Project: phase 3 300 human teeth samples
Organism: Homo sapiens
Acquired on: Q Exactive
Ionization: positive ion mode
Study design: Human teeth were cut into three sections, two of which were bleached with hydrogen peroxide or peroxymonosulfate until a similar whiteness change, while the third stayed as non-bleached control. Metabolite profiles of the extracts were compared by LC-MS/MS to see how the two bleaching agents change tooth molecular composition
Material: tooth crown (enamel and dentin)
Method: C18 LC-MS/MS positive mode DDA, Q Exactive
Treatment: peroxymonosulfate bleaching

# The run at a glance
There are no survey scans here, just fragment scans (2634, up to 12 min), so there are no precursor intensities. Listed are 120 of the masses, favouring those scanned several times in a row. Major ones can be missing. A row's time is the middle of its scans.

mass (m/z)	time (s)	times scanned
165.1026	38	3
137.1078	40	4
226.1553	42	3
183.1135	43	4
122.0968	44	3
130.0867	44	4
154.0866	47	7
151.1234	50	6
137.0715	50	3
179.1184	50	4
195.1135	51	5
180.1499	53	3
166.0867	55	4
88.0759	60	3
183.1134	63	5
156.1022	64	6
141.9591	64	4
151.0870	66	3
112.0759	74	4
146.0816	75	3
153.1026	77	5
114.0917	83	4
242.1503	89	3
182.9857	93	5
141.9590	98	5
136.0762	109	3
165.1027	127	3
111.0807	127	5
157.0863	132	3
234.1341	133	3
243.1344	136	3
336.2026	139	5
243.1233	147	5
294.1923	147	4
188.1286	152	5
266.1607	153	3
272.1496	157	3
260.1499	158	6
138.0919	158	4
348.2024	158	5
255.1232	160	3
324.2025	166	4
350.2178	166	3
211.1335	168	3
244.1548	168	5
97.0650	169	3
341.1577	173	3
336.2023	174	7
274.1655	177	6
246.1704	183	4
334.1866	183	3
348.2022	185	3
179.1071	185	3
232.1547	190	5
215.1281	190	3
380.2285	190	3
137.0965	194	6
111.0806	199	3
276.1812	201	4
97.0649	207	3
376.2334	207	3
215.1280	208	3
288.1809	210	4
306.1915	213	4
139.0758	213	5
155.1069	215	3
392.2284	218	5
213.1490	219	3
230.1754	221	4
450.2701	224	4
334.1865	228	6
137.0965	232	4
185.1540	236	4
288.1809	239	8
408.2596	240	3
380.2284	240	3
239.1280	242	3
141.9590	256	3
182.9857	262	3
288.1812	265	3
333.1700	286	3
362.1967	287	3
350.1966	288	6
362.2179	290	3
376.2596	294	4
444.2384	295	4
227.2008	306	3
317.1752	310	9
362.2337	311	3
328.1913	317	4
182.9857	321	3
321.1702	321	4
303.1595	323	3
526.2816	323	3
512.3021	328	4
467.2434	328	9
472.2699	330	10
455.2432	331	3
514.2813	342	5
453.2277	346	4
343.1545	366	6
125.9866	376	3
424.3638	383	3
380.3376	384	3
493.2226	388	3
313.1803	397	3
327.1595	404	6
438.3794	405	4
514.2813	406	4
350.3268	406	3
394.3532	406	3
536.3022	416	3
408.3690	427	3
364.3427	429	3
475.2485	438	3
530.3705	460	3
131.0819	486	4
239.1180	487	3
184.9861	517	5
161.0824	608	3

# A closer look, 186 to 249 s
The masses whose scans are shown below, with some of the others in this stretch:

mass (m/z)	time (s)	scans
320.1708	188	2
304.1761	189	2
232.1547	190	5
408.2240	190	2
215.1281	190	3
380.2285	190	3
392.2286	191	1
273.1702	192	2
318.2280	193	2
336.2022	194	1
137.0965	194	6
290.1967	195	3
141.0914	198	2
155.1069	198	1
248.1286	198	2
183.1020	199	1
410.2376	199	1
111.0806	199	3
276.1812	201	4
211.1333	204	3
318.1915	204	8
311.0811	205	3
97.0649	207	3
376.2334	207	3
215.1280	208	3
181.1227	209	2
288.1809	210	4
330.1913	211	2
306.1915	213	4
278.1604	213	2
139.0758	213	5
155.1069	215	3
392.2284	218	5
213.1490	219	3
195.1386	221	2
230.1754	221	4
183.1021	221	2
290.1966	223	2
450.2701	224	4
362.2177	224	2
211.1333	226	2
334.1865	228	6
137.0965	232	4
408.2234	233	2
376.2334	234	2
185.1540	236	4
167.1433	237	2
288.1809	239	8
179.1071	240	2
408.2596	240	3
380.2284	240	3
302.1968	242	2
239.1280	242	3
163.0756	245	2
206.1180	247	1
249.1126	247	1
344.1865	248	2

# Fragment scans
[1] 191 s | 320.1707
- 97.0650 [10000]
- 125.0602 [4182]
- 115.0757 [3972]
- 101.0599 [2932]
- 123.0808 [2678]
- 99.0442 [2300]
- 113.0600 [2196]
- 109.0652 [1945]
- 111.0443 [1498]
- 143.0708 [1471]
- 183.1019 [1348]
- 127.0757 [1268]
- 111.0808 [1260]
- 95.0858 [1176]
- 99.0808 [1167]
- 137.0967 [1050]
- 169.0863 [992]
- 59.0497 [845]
The ion is C14H26NO7+.
Annotated peaks: 183.1019: C10H15O3+; 169.0863: C9H13O3+; 143.0708: C7H11O3+; 137.0967: C9H13O+; 127.0757: C7H11O2+; 125.0602: C7H9O2+; 115.0757: C6H11O2+; 113.0600: C6H9O2+; 111.0808: C7H11O+; 111.0443: C6H7O2+; 109.0652: C7H9O+; 101.0599: C5H9O2+; 99.0808: C6H11O+; 99.0442: C5H7O2+; 97.0650: C6H9O+; 95.0858: C7H11+; 59.0497: C3H7O+

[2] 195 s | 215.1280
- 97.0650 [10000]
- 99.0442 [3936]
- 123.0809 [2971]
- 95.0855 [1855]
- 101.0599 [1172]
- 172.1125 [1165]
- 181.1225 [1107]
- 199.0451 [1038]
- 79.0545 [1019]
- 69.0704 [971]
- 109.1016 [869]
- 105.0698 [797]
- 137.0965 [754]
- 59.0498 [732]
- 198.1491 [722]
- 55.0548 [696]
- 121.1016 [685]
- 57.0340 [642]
Ion C11H19O4+, likely [M+H]+ of C11H18O4; structure open.
Annotated peaks: 137.0965: C9H13O+; 121.1016: C9H13+; 109.1016: C8H13+; 105.0698: C8H9+; 101.0599: C5H9O2+; 99.0442: C5H7O2+; 97.0650: C6H9O+; 95.0855: C7H11+; 79.0545: C6H7+; 69.0704: C5H9+; 59.0498: C3H7O+; 57.0340: C3H5O+; 55.0548: C4H7+

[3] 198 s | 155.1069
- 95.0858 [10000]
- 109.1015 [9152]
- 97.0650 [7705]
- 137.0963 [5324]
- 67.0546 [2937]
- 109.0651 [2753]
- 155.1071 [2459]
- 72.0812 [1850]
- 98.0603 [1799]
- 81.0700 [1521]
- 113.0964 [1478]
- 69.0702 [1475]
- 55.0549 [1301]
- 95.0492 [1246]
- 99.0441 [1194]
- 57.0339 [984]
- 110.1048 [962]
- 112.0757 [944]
Ion C9H15O2+, likely [M+H]+ of C9H14O2; structure open.
Annotated peaks: 155.1071: precursor; 137.0963: C9H13O+; 113.0964: C7H13O+; 109.1015: C8H13+; 109.0651: C7H9O+; 99.0441: C5H7O2+; 97.0650: C6H9O+; 95.0858: C7H11+; 95.0492: C6H7O+; 81.0700: C6H9+; 69.0702: C5H9+; 67.0546: C5H7+; 57.0339: C3H5O+; 55.0549: C4H7+

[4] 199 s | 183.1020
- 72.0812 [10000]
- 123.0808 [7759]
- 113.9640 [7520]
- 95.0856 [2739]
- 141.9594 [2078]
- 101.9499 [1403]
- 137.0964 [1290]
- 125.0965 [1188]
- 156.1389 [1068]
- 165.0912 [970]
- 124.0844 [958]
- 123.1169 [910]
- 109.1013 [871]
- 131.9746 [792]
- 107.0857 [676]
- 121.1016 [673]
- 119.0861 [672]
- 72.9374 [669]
Ion C10H15O3+, likely [M+H]+ of C10H14O3; structure open. Some main peaks are unassigned, so the spectrum may be mixed.

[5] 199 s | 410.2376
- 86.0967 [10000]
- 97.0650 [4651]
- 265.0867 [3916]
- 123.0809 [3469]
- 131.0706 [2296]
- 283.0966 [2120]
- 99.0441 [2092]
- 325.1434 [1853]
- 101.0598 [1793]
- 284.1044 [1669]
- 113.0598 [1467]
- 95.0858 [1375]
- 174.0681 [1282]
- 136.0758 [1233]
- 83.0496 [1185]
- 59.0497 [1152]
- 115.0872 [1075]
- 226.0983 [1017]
Ion formula probably C18H36NO9+. Another ion of the same compound would help confirm this.
Annotated peaks: 174.0681: C11H10O2+•; 136.0758: C8H10NO+; 131.0706: C6H11O3+; 113.0598: C6H9O2+; 101.0598: C5H9O2+; 99.0441: C5H7O2+; 97.0650: C6H9O+; 95.0858: C7H11+; 86.0967: C5H12N+; 83.0496: C5H7O+; 59.0497: C3H7O+

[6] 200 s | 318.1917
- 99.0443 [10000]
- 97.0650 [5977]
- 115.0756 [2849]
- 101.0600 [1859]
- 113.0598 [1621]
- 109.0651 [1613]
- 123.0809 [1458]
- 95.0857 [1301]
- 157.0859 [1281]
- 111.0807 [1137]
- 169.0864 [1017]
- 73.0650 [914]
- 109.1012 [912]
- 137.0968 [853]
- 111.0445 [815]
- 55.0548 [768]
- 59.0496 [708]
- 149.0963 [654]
Ion C15H28NO6+, likely [M+NH4]+ of C15H24O6; structure open.
Candidates for C15H24O6 [M+NH4]+, with the chance of each: CC=COC1C(C2COC(C)(C)O2)OC2OC(C)(C)OC21: 0.11; none of these: 0.89
Annotated peaks: 169.0864: C9H13O3+; 157.0859: C8H13O3+; 149.0963: C10H13O+; 137.0968: C9H13O+; 115.0756: C6H11O2+; 113.0598: C6H9O2+; 111.0807: C7H11O+; 111.0445: C6H7O2+; 109.1012: C8H13+; 109.0651: C7H9O+; 101.0600: C5H9O2+; 99.0443: C5H7O2+; 97.0650: C6H9O+; 95.0857: C7H11+; 73.0650: C4H9O+; 59.0496: C3H7O+; 55.0548: C4H7+

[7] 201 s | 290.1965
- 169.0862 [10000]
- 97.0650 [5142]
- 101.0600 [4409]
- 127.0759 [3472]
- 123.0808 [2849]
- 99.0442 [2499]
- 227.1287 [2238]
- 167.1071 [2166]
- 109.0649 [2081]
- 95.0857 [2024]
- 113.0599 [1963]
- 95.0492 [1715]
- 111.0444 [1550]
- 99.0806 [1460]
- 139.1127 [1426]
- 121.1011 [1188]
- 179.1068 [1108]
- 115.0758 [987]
Ion C14H28NO5+, likely [M+NH4]+ of C14H24O5; structure open.
Annotated peaks: 227.1287: C12H19O4+; 179.1068: C11H15O2+; 139.1127: C9H15O+; 127.0759: C7H11O2+; 121.1011: C9H13+; 115.0758: C6H11O2+; 113.0599: C6H9O2+; 111.0444: C6H7O2+; 109.0649: C7H9O+; 101.0600: C5H9O2+; 99.0806: C6H11O+; 99.0442: C5H7O2+; 97.0650: C6H9O+; 95.0857: C7H11+; 95.0492: C6H7O+

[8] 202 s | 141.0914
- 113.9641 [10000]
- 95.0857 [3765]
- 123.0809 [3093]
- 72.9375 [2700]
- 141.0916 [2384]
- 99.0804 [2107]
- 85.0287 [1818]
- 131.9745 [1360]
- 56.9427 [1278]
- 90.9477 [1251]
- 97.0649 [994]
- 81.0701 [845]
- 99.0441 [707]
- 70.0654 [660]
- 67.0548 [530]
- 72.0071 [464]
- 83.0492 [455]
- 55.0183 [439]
Ion C8H13O2+, likely [M+H]+ of C8H12O2; structure open. Some main peaks are unassigned, so the spectrum may be mixed.

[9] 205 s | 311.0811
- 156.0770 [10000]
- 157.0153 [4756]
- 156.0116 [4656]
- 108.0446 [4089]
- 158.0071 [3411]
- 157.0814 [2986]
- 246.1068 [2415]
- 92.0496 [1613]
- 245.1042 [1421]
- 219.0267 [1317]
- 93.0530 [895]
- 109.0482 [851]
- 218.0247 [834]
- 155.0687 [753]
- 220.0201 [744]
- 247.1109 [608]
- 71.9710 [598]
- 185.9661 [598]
Likely Sulfadimethoxine, COc1cc(NS(=O)(=O)c2ccc(N)cc2)nc(OC)n1 (C12H14N4O4S, [M+H]+). Class: Benzene and substituted derivatives.
Candidates for C12H14N4O4S [M+H]+, with the chance of each: Sulfadimethoxine, COc1cc(NS(=O)(=O)c2ccc(N)cc2)nc(OC)n1: 0.77; sulphamoprine, COc1cc(OC)nc(NS(=O)(=O)c2ccc(N)cc2)n1: 0.09; Sulfadoxine, COc1ncnc(NS(=O)(=O)c2ccc(N)cc2)c1OC: 0.05; none of these: 0.09
Annotated peaks: 245.1042: C12H13N4O2+; 156.0770: C6H10N3O2+ from *Nc1cc(OC)nc(OC)n1; 156.0116: C6H6NO2S+ from *S(=O)(=O)c1ccc(N)cc1; 108.0446: C6H6NO+; 92.0496: C6H6N+ from *c1ccc(N)cc1

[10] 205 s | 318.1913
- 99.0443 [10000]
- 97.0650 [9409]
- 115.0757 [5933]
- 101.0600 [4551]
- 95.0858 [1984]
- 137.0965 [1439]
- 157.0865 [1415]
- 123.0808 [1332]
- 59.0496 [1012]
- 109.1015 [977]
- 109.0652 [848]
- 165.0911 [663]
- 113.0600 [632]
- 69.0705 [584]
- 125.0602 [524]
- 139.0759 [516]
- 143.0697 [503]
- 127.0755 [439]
Ion C15H28NO6+, likely [M+NH4]+ of C15H24O6; structure open.
Candidates for C15H24O6 [M+NH4]+, with the chance of each: CC=COC1C(C2COC(C)(C)O2)OC2OC(C)(C)OC21: 0.11; none of these: 0.89
Annotated peaks: 165.0911: C10H13O2+; 157.0865: C8H13O3+; 143.0697: C7H11O3+; 139.0759: C8H11O2+; 137.0965: C9H13O+; 127.0755: C7H11O2+; 125.0602: C7H9O2+; 115.0757: C6H11O2+; 113.0600: C6H9O2+; 109.1015: C8H13+; 109.0652: C7H9O+; 101.0600: C5H9O2+; 99.0443: C5H7O2+; 97.0650: C6H9O+; 95.0858: C7H11+; 69.0705: C5H9+; 59.0496: C3H7O+

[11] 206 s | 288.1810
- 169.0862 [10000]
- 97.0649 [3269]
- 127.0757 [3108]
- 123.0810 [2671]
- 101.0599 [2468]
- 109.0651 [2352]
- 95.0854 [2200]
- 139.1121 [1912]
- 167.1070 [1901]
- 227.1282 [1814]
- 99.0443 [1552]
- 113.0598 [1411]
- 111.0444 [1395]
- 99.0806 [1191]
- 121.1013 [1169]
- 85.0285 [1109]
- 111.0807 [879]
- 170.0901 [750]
Ion C14H26NO5+, likely [M+NH4]+ of C14H22O5; structure open.
Annotated peaks: 227.1282: C12H19O4+; 169.0862: C9H13O3+; 167.1070: C10H15O2+; 139.1121: C9H15O+; 127.0757: C7H11O2+; 121.1013: C9H13+; 113.0598: C6H9O2+; 111.0807: C7H11O+; 111.0444: C6H7O2+; 109.0651: C7H9O+; 101.0599: C5H9O2+; 99.0806: C6H11O+; 99.0443: C5H7O2+; 97.0649: C6H9O+; 95.0854: C7H11+; 85.0285: C4H5O2+

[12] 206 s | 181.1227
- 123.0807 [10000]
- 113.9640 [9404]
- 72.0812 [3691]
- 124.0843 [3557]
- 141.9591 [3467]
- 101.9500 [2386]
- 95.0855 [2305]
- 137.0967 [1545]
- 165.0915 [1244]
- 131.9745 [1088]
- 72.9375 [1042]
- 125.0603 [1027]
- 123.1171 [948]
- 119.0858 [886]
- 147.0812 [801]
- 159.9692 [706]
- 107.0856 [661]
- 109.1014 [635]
The ion is C11H17O2+. This scan alone may not settle the call. Some main peaks are unassigned, so the spectrum may be mixed.

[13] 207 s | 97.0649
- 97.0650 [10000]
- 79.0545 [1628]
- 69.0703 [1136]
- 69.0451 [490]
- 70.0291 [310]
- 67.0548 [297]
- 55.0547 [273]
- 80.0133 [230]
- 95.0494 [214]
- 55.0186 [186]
Ion C6H9O+, likely [M+H]+ of C6H8O; structure open.
Candidates for C6H8O [M+H]+, with the chance of each: 2-cyclohexen-1-one, O=C1C=CCCC1: 0.13; 3-methyl-2-cyclopenten-1-one, CC1=CC(=O)CC1: 0.11; CC1=CCCC1=O: 0.06; none of these: 0.70
Annotated peaks: 97.0650: precursor; 79.0545: C6H7+; 69.0703: C5H9+; 67.0548: C5H7+; 55.0547: C4H7+; 55.0186: C3H3O+

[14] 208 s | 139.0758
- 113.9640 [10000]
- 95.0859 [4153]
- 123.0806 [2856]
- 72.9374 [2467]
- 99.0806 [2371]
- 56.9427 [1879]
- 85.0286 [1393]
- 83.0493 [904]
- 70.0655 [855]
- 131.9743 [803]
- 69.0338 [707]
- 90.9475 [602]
The ion is C8H11O2+. This scan alone may not settle the call. Some main peaks are unassigned, so the spectrum may be mixed.

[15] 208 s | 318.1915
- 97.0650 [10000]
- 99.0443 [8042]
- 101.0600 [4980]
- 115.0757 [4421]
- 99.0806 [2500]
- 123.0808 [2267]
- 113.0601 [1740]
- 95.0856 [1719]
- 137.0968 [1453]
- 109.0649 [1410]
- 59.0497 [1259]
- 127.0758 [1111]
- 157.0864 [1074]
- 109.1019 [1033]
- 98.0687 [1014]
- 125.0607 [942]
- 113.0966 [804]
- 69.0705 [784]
Ion C15H28NO6+, likely [M+NH4]+ of C15H24O6; structure open.
Candidates for C15H24O6 [M+NH4]+, with the chance of each: CC=COC1C(C2COC(C)(C)O2)OC2OC(C)(C)OC21: 0.11; none of these: 0.89
Annotated peaks: 157.0864: C8H13O3+; 137.0968: C9H13O+; 127.0758: C7H11O2+; 125.0607: C7H9O2+; 115.0757: C6H11O2+; 113.0966: C7H13O+; 113.0601: C6H9O2+; 109.1019: C8H13+; 109.0649: C7H9O+; 101.0600: C5H9O2+; 99.0806: C6H11O+; 99.0443: C5H7O2+; 97.0650: C6H9O+; 95.0856: C7H11+; 69.0705: C5H9+; 59.0497: C3H7O+

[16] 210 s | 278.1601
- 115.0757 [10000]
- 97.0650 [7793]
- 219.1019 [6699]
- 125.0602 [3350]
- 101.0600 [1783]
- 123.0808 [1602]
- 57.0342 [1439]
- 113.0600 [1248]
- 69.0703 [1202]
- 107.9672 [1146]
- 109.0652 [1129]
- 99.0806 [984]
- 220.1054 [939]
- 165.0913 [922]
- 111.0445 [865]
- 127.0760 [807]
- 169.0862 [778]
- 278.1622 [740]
Ion C12H24NO6+, likely [M+NH4]+ of C12H20O6; structure open.
Annotated peaks: 278.1622: precursor; 169.0862: C9H13O3+; 165.0913: C10H13O2+; 127.0760: C7H11O2+; 125.0602: C7H9O2+; 115.0757: C6H11O2+; 113.0600: C6H9O2+; 111.0445: C6H7O2+; 109.0652: C7H9O+; 101.0600: C5H9O2+; 99.0806: C6H11O+; 97.0650: C6H9O+; 69.0703: C5H9+; 57.0342: C3H5O+

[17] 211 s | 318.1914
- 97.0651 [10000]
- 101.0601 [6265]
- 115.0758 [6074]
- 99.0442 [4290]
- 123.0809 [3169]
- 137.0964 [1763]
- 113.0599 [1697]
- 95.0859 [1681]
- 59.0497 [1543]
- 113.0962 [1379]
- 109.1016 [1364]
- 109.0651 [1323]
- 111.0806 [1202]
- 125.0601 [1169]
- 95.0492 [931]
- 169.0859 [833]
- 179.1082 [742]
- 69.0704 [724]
Ion C15H28NO6+, likely [M+NH4]+ of C15H24O6; structure open.
Candidates for C15H24O6 [M+NH4]+, with the chance of each: CC=COC1C(C2COC(C)(C)O2)OC2OC(C)(C)OC21: 0.11; none of these: 0.89
Annotated peaks: 169.0859: C9H13O3+; 137.0964: C9H13O+; 125.0601: C7H9O2+; 115.0758: C6H11O2+; 113.0962: C7H13O+; 113.0599: C6H9O2+; 111.0806: C7H11O+; 109.1016: C8H13+; 109.0651: C7H9O+; 101.0601: C5H9O2+; 99.0442: C5H7O2+; 97.0651: C6H9O+; 95.0859: C7H11+; 95.0492: C6H7O+; 69.0704: C5H9+; 59.0497: C3H7O+

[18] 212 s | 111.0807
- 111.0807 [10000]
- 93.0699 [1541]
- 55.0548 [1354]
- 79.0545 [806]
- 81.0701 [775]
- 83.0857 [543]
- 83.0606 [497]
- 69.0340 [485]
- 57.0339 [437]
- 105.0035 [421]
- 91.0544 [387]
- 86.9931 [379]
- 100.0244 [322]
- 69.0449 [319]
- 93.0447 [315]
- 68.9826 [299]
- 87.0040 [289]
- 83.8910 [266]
Ion C7H11O+, likely [M+H]+ of C7H10O; structure open.
Candidates, with the chance of each: Cyclohexanecarboxylic acid, O=C(O)C1CCCCC1 as [M+H-H2O]+: 0.15; cyclohexylidenemethanone, O=C=C1CCCCC1 as [M+H]+: 0.11; none of these: 0.74
Annotated peaks: 111.0807: precursor; 93.0699: C7H9+; 83.0857: C6H11+; 81.0701: C6H9+; 79.0545: C6H7+; 69.0340: C4H5O+; 57.0339: C3H5O+; 55.0548: C4H7+

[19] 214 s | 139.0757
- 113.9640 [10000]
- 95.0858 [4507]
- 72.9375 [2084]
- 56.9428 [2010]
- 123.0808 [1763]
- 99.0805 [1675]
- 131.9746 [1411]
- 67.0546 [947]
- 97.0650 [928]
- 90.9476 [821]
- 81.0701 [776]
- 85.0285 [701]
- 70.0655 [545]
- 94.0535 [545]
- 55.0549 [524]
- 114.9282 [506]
The ion is C8H11O2+. This scan alone may not settle the call. Some main peaks are unassigned, so the spectrum may be mixed.

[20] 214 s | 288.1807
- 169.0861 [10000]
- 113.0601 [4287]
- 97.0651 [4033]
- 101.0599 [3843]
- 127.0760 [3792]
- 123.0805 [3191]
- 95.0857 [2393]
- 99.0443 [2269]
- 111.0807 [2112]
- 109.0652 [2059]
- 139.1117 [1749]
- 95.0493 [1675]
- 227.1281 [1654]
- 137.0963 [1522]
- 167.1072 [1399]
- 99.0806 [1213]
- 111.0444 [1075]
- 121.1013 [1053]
Ion C14H26NO5+, likely [M+NH4]+ of C14H22O5; structure open.
Annotated peaks: 227.1281: C12H19O4+; 169.0861: C9H13O3+; 167.1072: C10H15O2+; 139.1117: C9H15O+; 137.0963: C9H13O+; 127.0760: C7H11O2+; 121.1013: C9H13+; 113.0601: C6H9O2+; 111.0807: C7H11O+; 111.0444: C6H7O2+; 109.0652: C7H9O+; 101.0599: C5H9O2+; 99.0806: C6H11O+; 99.0443: C5H7O2+; 97.0651: C6H9O+; 95.0857: C7H11+; 95.0493: C6H7O+

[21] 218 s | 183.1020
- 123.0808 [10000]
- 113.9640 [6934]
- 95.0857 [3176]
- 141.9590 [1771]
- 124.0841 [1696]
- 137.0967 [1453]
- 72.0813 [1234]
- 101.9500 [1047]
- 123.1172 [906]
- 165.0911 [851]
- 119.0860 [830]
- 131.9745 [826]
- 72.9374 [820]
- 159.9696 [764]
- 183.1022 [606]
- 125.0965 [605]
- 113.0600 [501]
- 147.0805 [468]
Ion C10H15O3+, likely [M+H]+ of C10H14O3; structure open.
Annotated peaks: 183.1022: precursor; 165.0911: C10H13O2+; 147.0805: C10H11O+; 137.0967: C9H13O+; 125.0965: C8H13O+; 119.0860: C9H11+; 113.0600: C6H9O2+; 95.0857: C7H11+

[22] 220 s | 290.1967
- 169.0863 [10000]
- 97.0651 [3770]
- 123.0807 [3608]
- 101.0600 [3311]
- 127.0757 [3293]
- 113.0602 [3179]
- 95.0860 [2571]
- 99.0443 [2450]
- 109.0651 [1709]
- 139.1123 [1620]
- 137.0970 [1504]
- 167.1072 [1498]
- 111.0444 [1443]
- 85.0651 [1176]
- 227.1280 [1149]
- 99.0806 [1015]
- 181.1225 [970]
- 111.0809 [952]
Ion C14H28NO5+, likely [M+NH4]+ of C14H24O5; structure open.
Annotated peaks: 227.1280: C12H19O4+; 181.1225: C11H17O2+; 139.1123: C9H15O+; 137.0970: C9H13O+; 127.0757: C7H11O2+; 113.0602: C6H9O2+; 111.0809: C7H11O+; 111.0444: C6H7O2+; 109.0651: C7H9O+; 101.0600: C5H9O2+; 99.0806: C6H11O+; 99.0443: C5H7O2+; 97.0651: C6H9O+; 95.0860: C7H11+; 85.0651: C5H9O+

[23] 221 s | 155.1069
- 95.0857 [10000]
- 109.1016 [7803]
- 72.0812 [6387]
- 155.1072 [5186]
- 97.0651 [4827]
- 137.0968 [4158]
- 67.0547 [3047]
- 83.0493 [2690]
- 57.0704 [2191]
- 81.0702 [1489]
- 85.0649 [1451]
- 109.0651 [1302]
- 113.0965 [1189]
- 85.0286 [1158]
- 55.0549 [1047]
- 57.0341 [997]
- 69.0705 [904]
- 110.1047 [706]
Ion C9H15O2+, likely [M+H]+ of C9H14O2; structure open.
Annotated peaks: 155.1072: precursor; 137.0968: C9H13O+; 113.0965: C7H13O+; 109.1016: C8H13+; 109.0651: C7H9O+; 97.0651: C6H9O+; 95.0857: C7H11+; 85.0649: C5H9O+; 85.0286: C4H5O2+; 83.0493: C5H7O+; 81.0702: C6H9+; 69.0705: C5H9+; 67.0547: C5H7+; 57.0704: C4H9+; 57.0341: C3H5O+; 55.0549: C4H7+

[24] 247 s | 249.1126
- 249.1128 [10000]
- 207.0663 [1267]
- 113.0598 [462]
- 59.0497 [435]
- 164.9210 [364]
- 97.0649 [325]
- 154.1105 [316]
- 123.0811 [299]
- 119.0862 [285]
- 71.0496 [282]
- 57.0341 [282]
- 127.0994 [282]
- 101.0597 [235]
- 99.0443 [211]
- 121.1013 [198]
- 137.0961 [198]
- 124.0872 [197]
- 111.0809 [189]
The ion is C14H17O4+.
Annotated peaks: 249.1128: precursor; 207.0663: C11H11O4+; 137.0961: C9H13O+; 121.1013: C9H13+; 119.0862: C9H11+; 113.0598: C6H9O2+; 111.0809: C7H11O+; 101.0597: C5H9O2+; 99.0443: C5H7O2+; 97.0649: C6H9O+; 71.0496: C4H7O+; 59.0497: C3H7O+; 57.0341: C3H5O+

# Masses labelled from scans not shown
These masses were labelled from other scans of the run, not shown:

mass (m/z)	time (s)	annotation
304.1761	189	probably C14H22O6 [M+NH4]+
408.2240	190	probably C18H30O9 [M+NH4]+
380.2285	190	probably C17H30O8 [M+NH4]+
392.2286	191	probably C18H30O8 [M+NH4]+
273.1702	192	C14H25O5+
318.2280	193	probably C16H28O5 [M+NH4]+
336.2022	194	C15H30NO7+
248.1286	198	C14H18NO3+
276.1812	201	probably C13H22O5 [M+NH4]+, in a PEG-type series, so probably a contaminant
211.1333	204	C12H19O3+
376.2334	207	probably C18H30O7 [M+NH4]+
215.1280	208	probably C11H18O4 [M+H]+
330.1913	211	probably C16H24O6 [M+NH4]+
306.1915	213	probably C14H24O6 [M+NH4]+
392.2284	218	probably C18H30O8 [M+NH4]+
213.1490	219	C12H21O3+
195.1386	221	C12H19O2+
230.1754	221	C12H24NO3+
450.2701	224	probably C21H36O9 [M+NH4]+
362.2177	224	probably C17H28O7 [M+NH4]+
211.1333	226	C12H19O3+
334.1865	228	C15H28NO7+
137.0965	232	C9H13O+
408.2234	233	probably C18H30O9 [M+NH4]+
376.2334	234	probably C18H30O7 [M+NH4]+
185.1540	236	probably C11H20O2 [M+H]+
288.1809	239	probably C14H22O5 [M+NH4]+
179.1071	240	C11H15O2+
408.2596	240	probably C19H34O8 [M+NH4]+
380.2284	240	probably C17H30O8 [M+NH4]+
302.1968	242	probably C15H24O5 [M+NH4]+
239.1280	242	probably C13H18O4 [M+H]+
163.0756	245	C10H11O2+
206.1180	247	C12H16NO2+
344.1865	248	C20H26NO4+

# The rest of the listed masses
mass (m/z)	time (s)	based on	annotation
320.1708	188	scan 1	C14H26NO7+
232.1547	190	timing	probably [M+NH4]+ of the molecule that gives 215.1281 (C11H18O4)
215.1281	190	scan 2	probably C11H18O4 [M+H]+
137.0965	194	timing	probably [M+H-H2O]+ of the molecule that gives 155.1069 (C9H14O2)
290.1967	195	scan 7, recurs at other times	probably C14H24O5 [M+NH4]+ (perhaps background, or a peak's tail)
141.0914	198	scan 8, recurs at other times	probably C8H12O2 [M+H]+ (the spectrum may be mixed) (perhaps background, or a peak's tail)
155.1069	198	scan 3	probably C9H14O2 [M+H]+
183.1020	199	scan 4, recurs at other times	probably C10H14O3 [M+H]+ (the spectrum may be mixed) (perhaps background, or a peak's tail)
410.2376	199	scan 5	tentatively C18H36NO9+
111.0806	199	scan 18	probably C7H10O [M+H]+
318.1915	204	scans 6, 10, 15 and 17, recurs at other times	probably C15H24O6 [M+NH4]+ (perhaps background, or a peak's tail)
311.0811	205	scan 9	likely Sulfadimethoxine, C12H14N4O4S [M+H]+, often an added standard
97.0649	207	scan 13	probably C6H8O [M+H]+
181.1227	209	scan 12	probably C11H17O2+ (the spectrum may be mixed)
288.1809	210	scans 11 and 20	probably C14H22O5 [M+NH4]+
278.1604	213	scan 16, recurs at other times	probably C12H20O6 [M+NH4]+ (perhaps background, or a peak's tail)
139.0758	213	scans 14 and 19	probably C8H11O2+ (the spectrum may be mixed)
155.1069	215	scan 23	probably C9H14O2 [M+H]+
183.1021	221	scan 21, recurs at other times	probably C10H14O3 [M+H]+ (perhaps background, or a peak's tail)
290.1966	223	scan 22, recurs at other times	probably C14H24O5 [M+NH4]+ (perhaps background, or a peak's tail)
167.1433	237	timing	probably [M+H-H2O]+ of the molecule that gives 185.1540 (C11H20O2)
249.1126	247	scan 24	C14H17O4+

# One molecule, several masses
- At 190 s, 2 masses probably come from one molecule, C11H18O4: 215.1281 [M+H]+ and 232.1547 [M+NH4]+.
- At 198 s, 2 masses probably come from one molecule, C9H14O2: 155.1069 [M+H]+ and 137.0965 [M+H-H2O]+.
- At 236 s, 2 masses probably come from one molecule, C11H20O2: 185.1540 [M+H]+ and 167.1433 [M+H-H2O]+.